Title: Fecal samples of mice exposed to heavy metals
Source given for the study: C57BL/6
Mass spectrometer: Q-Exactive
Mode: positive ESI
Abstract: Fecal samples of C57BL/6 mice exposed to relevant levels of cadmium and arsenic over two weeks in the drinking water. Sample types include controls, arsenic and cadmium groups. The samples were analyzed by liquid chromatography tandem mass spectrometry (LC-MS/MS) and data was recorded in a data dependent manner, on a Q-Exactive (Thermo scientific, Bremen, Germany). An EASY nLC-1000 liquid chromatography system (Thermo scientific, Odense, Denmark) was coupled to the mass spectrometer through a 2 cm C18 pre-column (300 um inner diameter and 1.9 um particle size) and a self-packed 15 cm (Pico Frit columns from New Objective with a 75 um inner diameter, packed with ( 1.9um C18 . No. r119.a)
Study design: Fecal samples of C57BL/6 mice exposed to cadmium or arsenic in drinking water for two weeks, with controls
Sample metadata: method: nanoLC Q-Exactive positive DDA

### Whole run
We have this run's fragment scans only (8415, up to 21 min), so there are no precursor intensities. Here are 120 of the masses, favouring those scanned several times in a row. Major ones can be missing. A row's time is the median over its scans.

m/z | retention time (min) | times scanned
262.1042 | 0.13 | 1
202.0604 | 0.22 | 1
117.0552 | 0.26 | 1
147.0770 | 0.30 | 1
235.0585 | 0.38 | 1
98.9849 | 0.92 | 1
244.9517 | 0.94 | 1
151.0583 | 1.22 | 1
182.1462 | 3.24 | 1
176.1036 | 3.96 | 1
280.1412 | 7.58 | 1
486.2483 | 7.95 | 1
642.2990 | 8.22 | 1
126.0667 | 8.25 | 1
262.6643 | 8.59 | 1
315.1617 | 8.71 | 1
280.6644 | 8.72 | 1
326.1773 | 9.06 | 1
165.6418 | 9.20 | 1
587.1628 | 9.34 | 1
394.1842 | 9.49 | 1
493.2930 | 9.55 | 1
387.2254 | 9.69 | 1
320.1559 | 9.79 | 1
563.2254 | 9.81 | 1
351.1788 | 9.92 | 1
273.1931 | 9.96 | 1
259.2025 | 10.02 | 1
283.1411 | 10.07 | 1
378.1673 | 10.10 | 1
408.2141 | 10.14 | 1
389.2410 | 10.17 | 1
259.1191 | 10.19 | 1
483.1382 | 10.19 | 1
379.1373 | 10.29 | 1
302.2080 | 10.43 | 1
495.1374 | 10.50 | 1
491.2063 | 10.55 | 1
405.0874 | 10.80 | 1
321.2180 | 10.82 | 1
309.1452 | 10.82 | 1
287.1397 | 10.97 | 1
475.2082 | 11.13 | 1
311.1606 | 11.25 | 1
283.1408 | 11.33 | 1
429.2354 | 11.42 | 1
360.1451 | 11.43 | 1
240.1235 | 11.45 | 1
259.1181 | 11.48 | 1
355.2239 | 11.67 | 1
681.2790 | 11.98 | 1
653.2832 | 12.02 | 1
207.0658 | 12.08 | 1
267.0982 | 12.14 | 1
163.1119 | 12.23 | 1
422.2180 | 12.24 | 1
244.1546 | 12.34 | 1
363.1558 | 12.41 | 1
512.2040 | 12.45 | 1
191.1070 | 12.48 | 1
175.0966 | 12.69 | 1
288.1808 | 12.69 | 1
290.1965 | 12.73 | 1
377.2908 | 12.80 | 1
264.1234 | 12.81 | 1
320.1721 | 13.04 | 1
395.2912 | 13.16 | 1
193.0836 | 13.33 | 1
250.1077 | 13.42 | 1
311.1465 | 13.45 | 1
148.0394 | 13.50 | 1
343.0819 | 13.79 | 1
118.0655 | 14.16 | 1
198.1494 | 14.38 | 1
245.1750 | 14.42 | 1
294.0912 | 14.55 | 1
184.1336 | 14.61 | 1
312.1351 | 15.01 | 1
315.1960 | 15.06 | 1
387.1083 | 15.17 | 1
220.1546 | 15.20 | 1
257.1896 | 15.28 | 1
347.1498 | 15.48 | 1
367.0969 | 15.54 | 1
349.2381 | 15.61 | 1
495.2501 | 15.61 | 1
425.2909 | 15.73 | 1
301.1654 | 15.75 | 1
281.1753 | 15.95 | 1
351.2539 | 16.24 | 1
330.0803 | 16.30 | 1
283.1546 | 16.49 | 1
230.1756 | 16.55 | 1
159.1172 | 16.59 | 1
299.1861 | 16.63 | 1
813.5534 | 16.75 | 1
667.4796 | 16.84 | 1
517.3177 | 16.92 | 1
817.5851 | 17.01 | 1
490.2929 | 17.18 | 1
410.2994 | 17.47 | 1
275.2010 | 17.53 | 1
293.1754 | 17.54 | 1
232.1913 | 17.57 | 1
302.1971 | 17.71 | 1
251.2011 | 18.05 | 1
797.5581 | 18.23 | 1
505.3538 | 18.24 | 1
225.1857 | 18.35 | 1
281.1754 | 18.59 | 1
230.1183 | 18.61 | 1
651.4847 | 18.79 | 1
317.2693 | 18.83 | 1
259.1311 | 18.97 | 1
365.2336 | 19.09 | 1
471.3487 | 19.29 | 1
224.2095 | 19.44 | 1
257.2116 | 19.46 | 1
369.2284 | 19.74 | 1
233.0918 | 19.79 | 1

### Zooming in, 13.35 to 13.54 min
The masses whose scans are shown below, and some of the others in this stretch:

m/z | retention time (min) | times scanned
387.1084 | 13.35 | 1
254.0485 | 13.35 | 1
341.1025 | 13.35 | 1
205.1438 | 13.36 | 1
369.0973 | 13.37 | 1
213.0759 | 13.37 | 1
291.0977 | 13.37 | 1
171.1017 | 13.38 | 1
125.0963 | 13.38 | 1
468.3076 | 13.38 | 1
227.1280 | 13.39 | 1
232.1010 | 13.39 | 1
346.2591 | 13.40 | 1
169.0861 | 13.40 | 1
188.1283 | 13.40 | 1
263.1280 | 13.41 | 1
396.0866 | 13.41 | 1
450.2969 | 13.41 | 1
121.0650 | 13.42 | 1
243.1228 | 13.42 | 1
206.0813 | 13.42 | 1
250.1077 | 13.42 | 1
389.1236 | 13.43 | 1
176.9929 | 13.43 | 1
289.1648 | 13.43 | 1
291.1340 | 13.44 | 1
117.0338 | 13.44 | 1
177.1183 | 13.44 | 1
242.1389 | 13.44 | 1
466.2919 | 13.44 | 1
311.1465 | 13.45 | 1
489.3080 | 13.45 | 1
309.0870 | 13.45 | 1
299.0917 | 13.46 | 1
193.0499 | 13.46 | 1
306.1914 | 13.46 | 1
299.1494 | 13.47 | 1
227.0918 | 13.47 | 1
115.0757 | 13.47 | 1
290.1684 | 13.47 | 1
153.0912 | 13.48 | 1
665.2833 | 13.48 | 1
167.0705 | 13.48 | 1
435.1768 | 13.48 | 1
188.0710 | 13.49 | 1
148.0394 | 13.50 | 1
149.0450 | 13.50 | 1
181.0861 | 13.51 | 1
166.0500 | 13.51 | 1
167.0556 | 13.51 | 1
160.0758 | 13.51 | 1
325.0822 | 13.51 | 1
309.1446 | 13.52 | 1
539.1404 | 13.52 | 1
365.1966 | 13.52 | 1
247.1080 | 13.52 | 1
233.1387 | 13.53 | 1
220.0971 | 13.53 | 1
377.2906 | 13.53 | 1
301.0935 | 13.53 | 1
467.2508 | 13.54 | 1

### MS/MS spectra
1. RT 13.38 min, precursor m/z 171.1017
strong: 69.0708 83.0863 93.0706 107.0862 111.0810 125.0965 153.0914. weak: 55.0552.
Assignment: Ion formula C9H15O3+; adduct and structure open.
Peaks: 55.0552 C4H7+ | 69.0708 C5H9+ | 83.0863 C6H11+ (loss of C3H4O3) | 93.0706 C7H9+ (loss of C2H6O3) | 107.0862 C8H11+ (loss of CH2O2 + H2O) | 111.0810 C7H11O+ (loss of C2H4O2) | 125.0965 C8H13O+ (loss of CH2O2) | 153.0914 C9H13O2+ (loss of H2O)

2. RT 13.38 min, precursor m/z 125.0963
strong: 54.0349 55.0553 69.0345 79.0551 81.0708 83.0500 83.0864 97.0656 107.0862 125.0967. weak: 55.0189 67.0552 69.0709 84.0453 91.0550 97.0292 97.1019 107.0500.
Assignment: Ion formula C8H13O+; adduct and structure open.
Peaks: 55.0189 C3H3O+ (loss of C5H10) | 55.0553 C4H7+ (loss of C4H6O) | 67.0552 C5H7+ (loss of C3H6O) | 69.0345 C4H5O+ (loss of C4H8) | 69.0709 C5H9+ (loss of C3H4O) | 79.0551 C6H7+ (loss of C2H6O) | 81.0708 C6H9+ (loss of C2H4O) | 83.0500 C5H7O+ (loss of C3H6) | 83.0864 C6H11+ (loss of C2H2O) | 91.0550 C7H7+ | 97.0656 C6H9O+ (loss of C2H4) | 97.1019 C7H13+ (loss of CO) | 107.0862 C8H11+ (loss of H2O) | 125.0967 precursor

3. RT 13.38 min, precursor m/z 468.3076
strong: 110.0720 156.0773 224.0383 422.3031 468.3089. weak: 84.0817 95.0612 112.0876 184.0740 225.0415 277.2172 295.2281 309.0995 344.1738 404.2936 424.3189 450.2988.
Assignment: Precursor loses CH2O2 to 422.3031. Fragments with one fitting formula: 156.0773 C6H10N3O2+, 112.0876 C5H10N3+, 110.0720 C5H8N3+, 84.0817 C5H10N+. Often a marker: 110.0720 (histidine immonium); isomers are possible.

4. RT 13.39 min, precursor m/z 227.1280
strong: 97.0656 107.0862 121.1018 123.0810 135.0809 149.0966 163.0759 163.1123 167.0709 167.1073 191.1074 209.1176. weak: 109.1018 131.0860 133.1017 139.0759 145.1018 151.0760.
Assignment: Ion formula C12H19O4+; adduct and structure open.
Peaks: 97.0656 C6H9O+ | 107.0862 C8H11+ | 109.1018 C8H13+ | 121.1018 C9H13+ | 123.0810 C8H11O+ | 131.0860 C10H11+ | 133.1017 C10H13+ (loss of C2H6O4) | 135.0809 C9H11O+ (loss of C3H8O3) | 139.0759 C8H11O2+ (loss of C4H8O2) | 145.1018 C11H13+ | 149.0966 C10H13O+ (loss of C2H6O3) | 151.0760 C9H11O2+ (loss of C3H8O2) | 163.0759 C10H11O2+ | 163.1123 C11H15O+ (loss of CH2O2 + H2O) | 167.0709 C9H11O3+ (loss of C3H8O) | 167.1073 C10H15O2+ (loss of C2H4O2) | 191.1074 C12H15O2+ (loss of 2 H2O) | 209.1176 C12H17O3+ (loss of H2O)

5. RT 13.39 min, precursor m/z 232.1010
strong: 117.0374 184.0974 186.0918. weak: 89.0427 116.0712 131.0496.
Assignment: Ion formula C10H18NO3S+; adduct and structure open.
Peaks: 89.0427 C4H9S+ | 116.0712 C5H10NO2+ | 117.0374 C5H9OS+ | 131.0496 C9H7O+ | 184.0974 C9H14NO3+ (loss of CH4S)

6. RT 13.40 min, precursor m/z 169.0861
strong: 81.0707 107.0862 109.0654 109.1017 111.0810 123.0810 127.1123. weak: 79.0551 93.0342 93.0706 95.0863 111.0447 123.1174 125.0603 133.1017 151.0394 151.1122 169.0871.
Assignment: Likely formula C9H12O3 ([M+H]+, ion C9H13O3+).
Peaks: 79.0551 C6H7+ (loss of C3H6O3) | 81.0707 C6H9+ (loss of C3H4O3) | 93.0342 C6H5O+ (loss of C3H8O2) | 93.0706 C7H9+ (loss of C2H4O3) | 95.0863 C7H11+ (loss of C2H2O3) | 107.0862 C8H11+ (loss of CH2O3) | 109.0654 C7H9O+ (loss of C2H4O2) | 111.0447 C6H7O2+ (loss of C3H6O) | 111.0810 C7H11O+ (loss of C2H2O2) | 123.0810 C8H11O+ (loss of CH2O2) | 125.0603 C7H9O2+ (loss of C2H4O) | 169.0871 precursor

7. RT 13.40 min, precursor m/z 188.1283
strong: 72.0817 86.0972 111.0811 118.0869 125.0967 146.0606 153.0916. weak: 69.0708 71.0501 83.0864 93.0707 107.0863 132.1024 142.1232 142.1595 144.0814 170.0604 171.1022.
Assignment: Likely formula C9H17NO3 ([M+H]+, ion C9H18NO3+). Likely class: Carboxylic acids and derivatives.
Peaks: 69.0708 C5H9+ | 71.0501 C4H7O+ | 72.0817 C4H10N+ | 83.0864 C6H11+ | 86.0972 C5H12N+ | 93.0707 C7H9+ | 107.0863 C8H11+ | 111.0811 C7H11O+ (loss of C2H7NO2) | 118.0869 C5H12NO2+ (loss of C4H6O) | 125.0967 C8H13O+ (loss of CH5NO2) | 132.1024 C6H14NO2+ (loss of C3H4O) | 142.1232 C8H16NO+ (loss of CH2O2) | 153.0916 C9H13O2+ (loss of H2O + NH3) | 171.1022 C9H15O3+ (loss of NH3)

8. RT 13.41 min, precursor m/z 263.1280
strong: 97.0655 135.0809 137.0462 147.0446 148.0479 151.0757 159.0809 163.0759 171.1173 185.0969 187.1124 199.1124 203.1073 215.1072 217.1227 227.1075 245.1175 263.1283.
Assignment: Formula only (level 4): ion C15H19O4+; adduct uncertain.
Peaks: 97.0655 C6H9O+ | 135.0809 C9H11O+ | 147.0446 C9H7O2+ | 151.0757 C9H11O2+ | 159.0809 C11H11O+ | 163.0759 C10H11O2+ | 171.1173 C13H15+ (loss of C2H4O4) | 185.0969 C13H13O+ (loss of C2H6O3) | 187.1124 C13H15O+ (loss of C2H4O3) | 199.1124 C14H15O+ (loss of CH2O2 + H2O) | 203.1073 C13H15O2+ (loss of C2H4O2) | 215.1072 C14H15O2+ (loss of CH4O2) | 217.1227 C14H17O2+ (loss of CH2O2) | 227.1075 C15H15O2+ (loss of 2 H2O) | 263.1283 precursor

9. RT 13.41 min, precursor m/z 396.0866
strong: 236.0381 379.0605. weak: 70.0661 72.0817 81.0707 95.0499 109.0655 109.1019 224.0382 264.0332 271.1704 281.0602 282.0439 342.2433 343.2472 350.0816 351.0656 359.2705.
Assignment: Precursor loses NH3 to 379.0605. Tentative formulas, best first: C16H18N3O7S+, score 0.79. Top candidate: [M+H]+ of C16H17N3O7S. If C16H18N3O7S+: fragment formulas: 379.0605 C16H15N2O7S+, 351.0656 C15H15N2O6S+, 350.0816 C15H16N3O5S+, 282.0439 C12H12NO5S+, 281.0602 C12H13N2O4S+, 264.0332 C12H10NO4S+, 236.0381 C11H10NO3S+, 224.0382 C10H10NO3S+, 109.1019 C8H13+, 109.0655 C7H9O+, 95.0499 C6H7O+, 81.0707 C6H9+, 72.0817 C4H10N+, 70.0661 C4H8N+.

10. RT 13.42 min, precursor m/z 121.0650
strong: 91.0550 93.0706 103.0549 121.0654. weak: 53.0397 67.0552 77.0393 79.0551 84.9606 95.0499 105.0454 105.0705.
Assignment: Ion formula C8H9O+; adduct and structure open. Likely class: Benzene and substituted derivatives.
Peaks: 53.0397 C4H5+ (loss of C4H4O) | 67.0552 C5H7+ (loss of C3H2O) | 77.0393 C6H5+ (loss of C2H4O) | 79.0551 C6H7+ (loss of C2H2O) | 91.0550 C7H7+ (loss of CH2O) | 93.0706 C7H9+ (loss of CO) | 95.0499 C6H7O+ (loss of C2H2) | 103.0549 C8H7+ (loss of H2O) | 121.0654 precursor

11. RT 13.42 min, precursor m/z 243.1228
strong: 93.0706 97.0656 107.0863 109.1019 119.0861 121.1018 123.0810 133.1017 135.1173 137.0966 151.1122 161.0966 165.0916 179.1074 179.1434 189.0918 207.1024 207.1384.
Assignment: Ion formula C12H19O5+; adduct and structure open.
Peaks: 93.0706 C7H9+ | 97.0656 C6H9O+ | 107.0863 C8H11+ | 109.1019 C8H13+ | 119.0861 C9H11+ | 121.1018 C9H13+ | 123.0810 C8H11O+ | 133.1017 C10H13+ | 135.1173 C10H15+ | 137.0966 C9H13O+ | 151.1122 C10H15O+ (loss of C2H4O4) | 161.0966 C11H13O+ | 165.0916 C10H13O2+ (loss of C2H6O3) | 179.1074 C11H15O2+ (loss of CH2O2 + H2O) | 189.0918 C12H13O2+ (loss of 3 H2O) | 207.1024 C12H15O3+ (loss of 2 H2O)

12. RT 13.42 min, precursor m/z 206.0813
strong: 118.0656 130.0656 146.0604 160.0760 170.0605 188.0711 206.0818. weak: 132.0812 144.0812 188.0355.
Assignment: C11H11NO3, seen as [M+H]+. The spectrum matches Indolelactic acid, C(=O)(O)C(O)Cc1c[nH]c2ccccc12 (MSI level 2). Compound class: Indoles and derivatives.
Peaks: 118.0656 C8H8N+ from *c1c[nH]c2ccccc12 | 130.0656 C9H8N+ indolylmethyl (quinolinium) | 132.0812 C9H10N+ from *Cc1c[nH]c2ccccc12 | 144.0812 C10H10N+ (loss of CH2O3) | 146.0604 C9H8NO+ (loss of C2H4O2) | 160.0760 C10H10NO+ (loss of CH2O2) | 170.0605 C11H8NO+ (loss of 2 H2O) | 188.0711 C11H10NO2+ (loss of H2O) | 206.0818 precursor

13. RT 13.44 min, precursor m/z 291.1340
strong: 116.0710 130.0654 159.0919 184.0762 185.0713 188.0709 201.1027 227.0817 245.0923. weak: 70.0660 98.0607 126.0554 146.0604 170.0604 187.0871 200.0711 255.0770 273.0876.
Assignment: Likely metal adduct ion.

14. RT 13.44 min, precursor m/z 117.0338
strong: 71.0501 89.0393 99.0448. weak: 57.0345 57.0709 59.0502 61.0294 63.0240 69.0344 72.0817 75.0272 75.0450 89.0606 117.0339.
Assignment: Best ion formula, uncertain: C8H5O+.
Peaks: 63.0240 C5H3+ (loss of C3H2O) | 89.0393 C7H5+ (loss of CO) | 117.0339 precursor

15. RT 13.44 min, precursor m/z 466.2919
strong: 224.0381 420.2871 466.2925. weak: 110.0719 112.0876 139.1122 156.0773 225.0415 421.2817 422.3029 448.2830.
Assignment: Best formula C24H39N3O6 as [M+H]+; not identified further.
Peaks: 110.0719 C5H8N3+ | 112.0876 C5H10N3+ | 139.1122 C9H15O+ | 156.0773 C6H10N3O2+ | 420.2871 C23H38N3O4+ (loss of CH2O2) | 422.3029 C23H40N3O4+ (loss of CO2) | 448.2830 C24H38N3O5+ (loss of H2O) | 466.2925 precursor

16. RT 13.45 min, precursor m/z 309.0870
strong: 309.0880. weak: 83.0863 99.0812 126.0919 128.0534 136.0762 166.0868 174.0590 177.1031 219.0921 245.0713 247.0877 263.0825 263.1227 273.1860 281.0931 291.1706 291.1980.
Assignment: Precursor loses CO to 281.0931, CH2O2 to 263.0825, CH2O2 + H2O to 245.0713. Fragments with one fitting formula: 136.0762 C8H10NO+, 126.0919 C7H12NO+, 99.0812 C6H11O+, 83.0863 C6H11+. Tentative formulas, best first: C9H17N4O6S+, score 0.26.

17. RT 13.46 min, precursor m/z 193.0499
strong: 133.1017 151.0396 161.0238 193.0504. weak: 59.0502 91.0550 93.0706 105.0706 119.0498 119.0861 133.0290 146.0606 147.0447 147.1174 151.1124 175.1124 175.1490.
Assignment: Ion formula C10H9O4+; adduct and structure open.
Peaks: 91.0550 C7H7+ | 93.0706 C7H9+ (loss of C3O4) | 105.0706 C8H9+ (loss of C2O4) | 119.0498 C8H7O+ (loss of C2H2O3) | 133.0290 C8H5O2+ (loss of C2H4O2) | 147.0447 C9H7O2+ (loss of CH2O2) | 151.0396 C8H7O3+ (loss of C2H2O) | 161.0238 C9H5O3+ (loss of CH4O) | 193.0504 precursor
Structure candidates for C10H10O5 [M+H-H2O]+, most likely first: Hydroxyferulic acid, COc1cc(C=CC(=O)O)cc(O)c1O: 0.26 | other: 0.74

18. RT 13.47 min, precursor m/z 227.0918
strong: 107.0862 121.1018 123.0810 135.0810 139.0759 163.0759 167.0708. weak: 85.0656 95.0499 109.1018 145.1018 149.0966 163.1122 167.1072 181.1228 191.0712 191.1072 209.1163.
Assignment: Likely formula C11H14O5 ([M+H]+, ion C11H15O5+).
Peaks: 85.0656 C5H9O+ | 95.0499 C6H7O+ | 107.0862 C8H11+ | 109.1018 C8H13+ | 121.1018 C9H13+ | 123.0810 C8H11O+ | 135.0810 C9H11O+ (loss of C2H4O4) | 139.0759 C8H11O2+ (loss of C3H4O3) | 149.0966 C10H13O+ (loss of CH2O4) | 163.0759 C10H11O2+ (loss of CH2O2 + H2O) | 167.0708 C9H11O3+ (loss of C2H4O2) | 191.0712 C11H11O3+ (loss of 2 H2O)
Structure candidates for C11H14O5 [M+H]+, most likely first: O=C1CC2CCCC3CC4OOC23C(O1)O4: 0.28 | 3-(3-methylfuran-2,5-diyl)-dipropionic acid, Cc1cc(CCC(=O)O)oc1CCC(=O)O: 0.04 | other: 0.68

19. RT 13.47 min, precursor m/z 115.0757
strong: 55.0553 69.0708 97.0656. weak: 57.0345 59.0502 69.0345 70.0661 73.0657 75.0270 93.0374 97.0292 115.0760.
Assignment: Likely formula C6H10O2 ([M+H]+, ion C6H11O2+). Likely class: Lactones.
Peaks: 55.0553 C4H7+ (loss of C2H4O2) | 57.0345 C3H5O+ (loss of C3H6O) | 59.0502 C3H7O+ (loss of C3H4O) | 69.0345 C4H5O+ (loss of C2H6O) | 69.0708 C5H9+ (loss of CH2O2) | 73.0657 C4H9O+ (loss of C2H2O) | 97.0656 C6H9O+ (loss of H2O) | 115.0760 precursor

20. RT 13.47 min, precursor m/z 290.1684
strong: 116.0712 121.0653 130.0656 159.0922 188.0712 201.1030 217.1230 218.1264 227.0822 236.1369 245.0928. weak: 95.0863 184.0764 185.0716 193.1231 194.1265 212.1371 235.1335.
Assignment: Precursor loses 3 H2O to 236.1369. Fragments with one fitting formula: 159.0922 C10H11N2+, 130.0656 C9H8N+, 95.0863 C7H11+. Often a marker: 159.0922 (tryptophan immonium), 130.0656 (indole methylene); isomers are possible.

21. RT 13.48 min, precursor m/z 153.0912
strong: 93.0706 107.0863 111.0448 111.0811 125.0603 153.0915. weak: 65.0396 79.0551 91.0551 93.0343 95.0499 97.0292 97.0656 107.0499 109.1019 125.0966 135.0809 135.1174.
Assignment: Ion formula C9H13O2+; adduct and structure open.
Peaks: 65.0396 C5H5+ (loss of C4H8O2) | 79.0551 C6H7+ (loss of C3H6O2) | 91.0551 C7H7+ (loss of C2H6O2) | 93.0343 C6H5O+ (loss of C3H8O) | 93.0706 C7H9+ (loss of C2H4O2) | 95.0499 C6H7O+ (loss of C3H6O) | 97.0292 C5H5O2+ (loss of C4H8) | 97.0656 C6H9O+ (loss of C3H4O) | 107.0499 C7H7O+ (loss of C2H6O) | 107.0863 C8H11+ (loss of CH2O2) | 109.1019 C8H13+ (loss of CO2) | 111.0448 C6H7O2+ (loss of C3H6) | 111.0811 C7H11O+ (loss of C2H2O) | 125.0603 C7H9O2+ (loss of C2H4) | 125.0966 C8H13O+ (loss of CO) | 135.0809 C9H11O+ (loss of H2O) | 153.0915 precursor

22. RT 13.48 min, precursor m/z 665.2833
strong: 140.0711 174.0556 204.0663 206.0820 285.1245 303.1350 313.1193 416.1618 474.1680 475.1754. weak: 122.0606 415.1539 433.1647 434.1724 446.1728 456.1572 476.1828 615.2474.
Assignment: Best ion formula, uncertain: C34H41N4O10+.
Peaks: 122.0606 C7H8NO+ | 140.0711 C7H10NO2+ | 174.0556 C10H8NO2+ | 204.0663 C11H10NO3+ | 206.0820 C11H12NO3+ | 285.1245 C16H17N2O3+ | 303.1350 C16H19N2O4+ | 313.1193 C17H17N2O4+ | 415.1539 C21H23N2O7+ | 416.1618 C24H22N3O4+ | 433.1647 C21H25N2O8+ | 434.1724 C24H24N3O5+ | 446.1728 C25H24N3O5+ | 456.1572 C26H22N3O5+ | 474.1680 C26H24N3O6+ | 475.1754 C23H27N2O9+ | 476.1828 C26H26N3O6+ | 615.2474 C33H35N4O8+

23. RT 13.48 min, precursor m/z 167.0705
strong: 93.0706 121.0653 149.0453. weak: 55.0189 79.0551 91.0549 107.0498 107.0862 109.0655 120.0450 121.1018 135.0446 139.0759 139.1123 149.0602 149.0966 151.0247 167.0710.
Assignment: Ion formula C9H11O3+; adduct and structure open. May be an in-source fragment.
Peaks: 55.0189 C3H3O+ | 79.0551 C6H7+ (loss of C3H4O3) | 91.0549 C7H7+ (loss of C2H4O3) | 93.0706 C7H9+ (loss of C2H2O3) | 107.0498 C7H7O+ (loss of C2H4O2) | 109.0655 C7H9O+ (loss of C2H2O2) | 121.0653 C8H9O+ (loss of CH2O2) | 135.0446 C8H7O2+ (loss of CH4O) | 139.0759 C8H11O2+ (loss of CO) | 149.0602 C9H9O2+ (loss of H2O) | 167.0710 precursor

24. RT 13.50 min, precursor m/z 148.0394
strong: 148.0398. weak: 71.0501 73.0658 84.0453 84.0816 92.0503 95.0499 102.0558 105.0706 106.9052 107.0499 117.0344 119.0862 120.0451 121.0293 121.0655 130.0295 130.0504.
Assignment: Ion formula C8H6NO2+; adduct and structure open.
Peaks: 92.0503 C6H6N+ (loss of C2O2) | 120.0451 C7H6NO+ (loss of CO) | 121.0293 C7H5O2+ (loss of HCN) | 148.0398 precursor

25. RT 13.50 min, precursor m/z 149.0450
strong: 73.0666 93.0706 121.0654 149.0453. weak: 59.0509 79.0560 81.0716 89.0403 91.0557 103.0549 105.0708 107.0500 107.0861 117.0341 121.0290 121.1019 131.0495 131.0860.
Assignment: No confident match or formula.

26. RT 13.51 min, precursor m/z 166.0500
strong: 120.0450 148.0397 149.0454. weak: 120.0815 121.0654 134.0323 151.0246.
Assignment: Likely formula C8H7NO3 ([M+H]+, ion C8H8NO3+).
Peaks: 120.0450 C7H6NO+ (loss of CH2O2) | 148.0397 C8H6NO2+ (loss of H2O)
Structure candidates for C8H7NO3 [M+H]+, most likely first: Formylanthranilic acid, O=CNc1ccccc1C(=O)O: 0.49 | Isatinic acid, Nc1ccccc1C(=O)C(=O)O: 0.11 | other: 0.40

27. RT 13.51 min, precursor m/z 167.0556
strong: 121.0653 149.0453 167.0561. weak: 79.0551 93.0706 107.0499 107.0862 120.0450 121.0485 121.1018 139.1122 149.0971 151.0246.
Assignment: Likely siloxane background ion.

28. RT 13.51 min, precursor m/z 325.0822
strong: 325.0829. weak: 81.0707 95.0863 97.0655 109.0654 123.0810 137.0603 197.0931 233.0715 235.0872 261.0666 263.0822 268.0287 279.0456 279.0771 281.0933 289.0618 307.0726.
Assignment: Precursor loses H2O to 307.0726, 2 H2O to 289.0618, CH2O2 to 279.0771, CH2O2 + H2O to 261.0666. Tentative formulas, best first: C17H13N2O5+, score 0.88; C9H17N4O7S+, score 0.08. Top candidate: [M+H]+ of C17H12N2O5. If C17H13N2O5+: fragment formulas: 307.0726 C17H11N2O4+, 289.0618 C17H9N2O3+, 281.0933 C16H13N2O3+, 279.0771 C16H11N2O3+, 263.0822 C16H11N2O2+, 261.0666 C16H9N2O2+, 235.0872 C15H11N2O+, 233.0715 C15H9N2O+.

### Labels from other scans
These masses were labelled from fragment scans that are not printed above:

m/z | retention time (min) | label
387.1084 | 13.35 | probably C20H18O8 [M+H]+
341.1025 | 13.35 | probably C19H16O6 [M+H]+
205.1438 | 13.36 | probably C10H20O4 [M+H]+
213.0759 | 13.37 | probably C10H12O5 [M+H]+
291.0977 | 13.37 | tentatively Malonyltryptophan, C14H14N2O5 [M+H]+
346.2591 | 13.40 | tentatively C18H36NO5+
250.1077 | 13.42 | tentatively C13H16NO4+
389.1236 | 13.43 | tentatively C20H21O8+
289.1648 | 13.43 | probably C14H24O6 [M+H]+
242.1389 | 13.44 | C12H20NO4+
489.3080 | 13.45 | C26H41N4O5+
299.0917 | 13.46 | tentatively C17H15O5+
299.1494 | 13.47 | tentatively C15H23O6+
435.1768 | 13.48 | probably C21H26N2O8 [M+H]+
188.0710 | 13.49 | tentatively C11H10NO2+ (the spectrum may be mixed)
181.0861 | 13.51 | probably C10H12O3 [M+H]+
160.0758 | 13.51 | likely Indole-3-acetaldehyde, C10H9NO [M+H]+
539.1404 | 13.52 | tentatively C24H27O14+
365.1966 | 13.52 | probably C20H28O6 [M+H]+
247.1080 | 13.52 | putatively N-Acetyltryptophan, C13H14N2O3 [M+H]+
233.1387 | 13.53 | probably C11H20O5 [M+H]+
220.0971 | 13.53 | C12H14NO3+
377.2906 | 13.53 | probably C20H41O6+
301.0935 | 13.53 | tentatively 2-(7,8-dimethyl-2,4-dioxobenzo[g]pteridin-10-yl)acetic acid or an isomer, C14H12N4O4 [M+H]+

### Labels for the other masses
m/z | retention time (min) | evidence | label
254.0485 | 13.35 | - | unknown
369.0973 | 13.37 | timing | probably [M+H-H2O]+ of the molecule that gives 387.1084 (C20H18O8)
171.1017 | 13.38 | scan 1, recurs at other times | C9H15O3+ (perhaps background, or a peak's tail)
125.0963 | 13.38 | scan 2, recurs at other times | C8H13O+ (perhaps background, or a peak's tail)
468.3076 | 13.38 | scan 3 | unknown
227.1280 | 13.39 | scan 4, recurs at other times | C12H19O4+ (perhaps background, or a peak's tail)
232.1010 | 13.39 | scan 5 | C10H18NO3S+
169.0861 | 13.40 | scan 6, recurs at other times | probably C9H12O3 [M+H]+ (perhaps background, or a peak's tail)
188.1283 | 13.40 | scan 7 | probably C9H17NO3 [M+H]+
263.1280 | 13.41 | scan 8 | C15H19O4+
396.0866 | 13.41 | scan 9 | unknown
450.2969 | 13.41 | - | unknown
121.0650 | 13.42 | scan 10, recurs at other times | C8H9O+ (perhaps background, or a peak's tail)
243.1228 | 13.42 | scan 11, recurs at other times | C12H19O5+ (perhaps background, or a peak's tail)
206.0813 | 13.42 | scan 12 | putatively Indolelactic acid, C11H11NO3 [M+H]+
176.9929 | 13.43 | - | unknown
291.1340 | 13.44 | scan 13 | probably a metal adduct ion
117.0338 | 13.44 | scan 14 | tentatively C8H5O+
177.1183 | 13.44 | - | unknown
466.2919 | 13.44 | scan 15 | probably C24H39N3O6 [M+H]+
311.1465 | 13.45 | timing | probably [M+Na]+ of the molecule that gives 289.1648 (C14H24O6)
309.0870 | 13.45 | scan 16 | unknown
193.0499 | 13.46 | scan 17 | C10H9O4+
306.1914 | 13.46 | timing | probably [M+NH4]+ of the molecule that gives 289.1648 (C14H24O6)
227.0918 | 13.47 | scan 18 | probably C11H14O5 [M+H]+
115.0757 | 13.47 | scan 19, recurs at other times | probably C6H10O2 [M+H]+ (perhaps background, or a peak's tail)
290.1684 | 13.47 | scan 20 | unknown
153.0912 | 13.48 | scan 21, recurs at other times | C9H13O2+ (perhaps background, or a peak's tail)
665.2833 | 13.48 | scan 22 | tentatively C34H41N4O10+
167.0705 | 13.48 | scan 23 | C9H11O3+
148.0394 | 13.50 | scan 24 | C8H6NO2+
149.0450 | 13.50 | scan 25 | unknown
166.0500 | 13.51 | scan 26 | probably C8H7NO3 [M+H]+
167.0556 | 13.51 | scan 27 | probably a siloxane background ion
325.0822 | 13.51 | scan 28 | unknown
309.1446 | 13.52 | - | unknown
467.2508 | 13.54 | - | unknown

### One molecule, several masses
- At 13.35 min, 2 masses probably come from one molecule, C20H18O8: 387.1084 [M+H]+ and 369.0973 [M+H-H2O]+.
- At 13.43 min, 3 masses probably come from one molecule, C14H24O6: 289.1648 [M+H]+, 311.1465 [M+Na]+ and 306.1914 [M+NH4]+.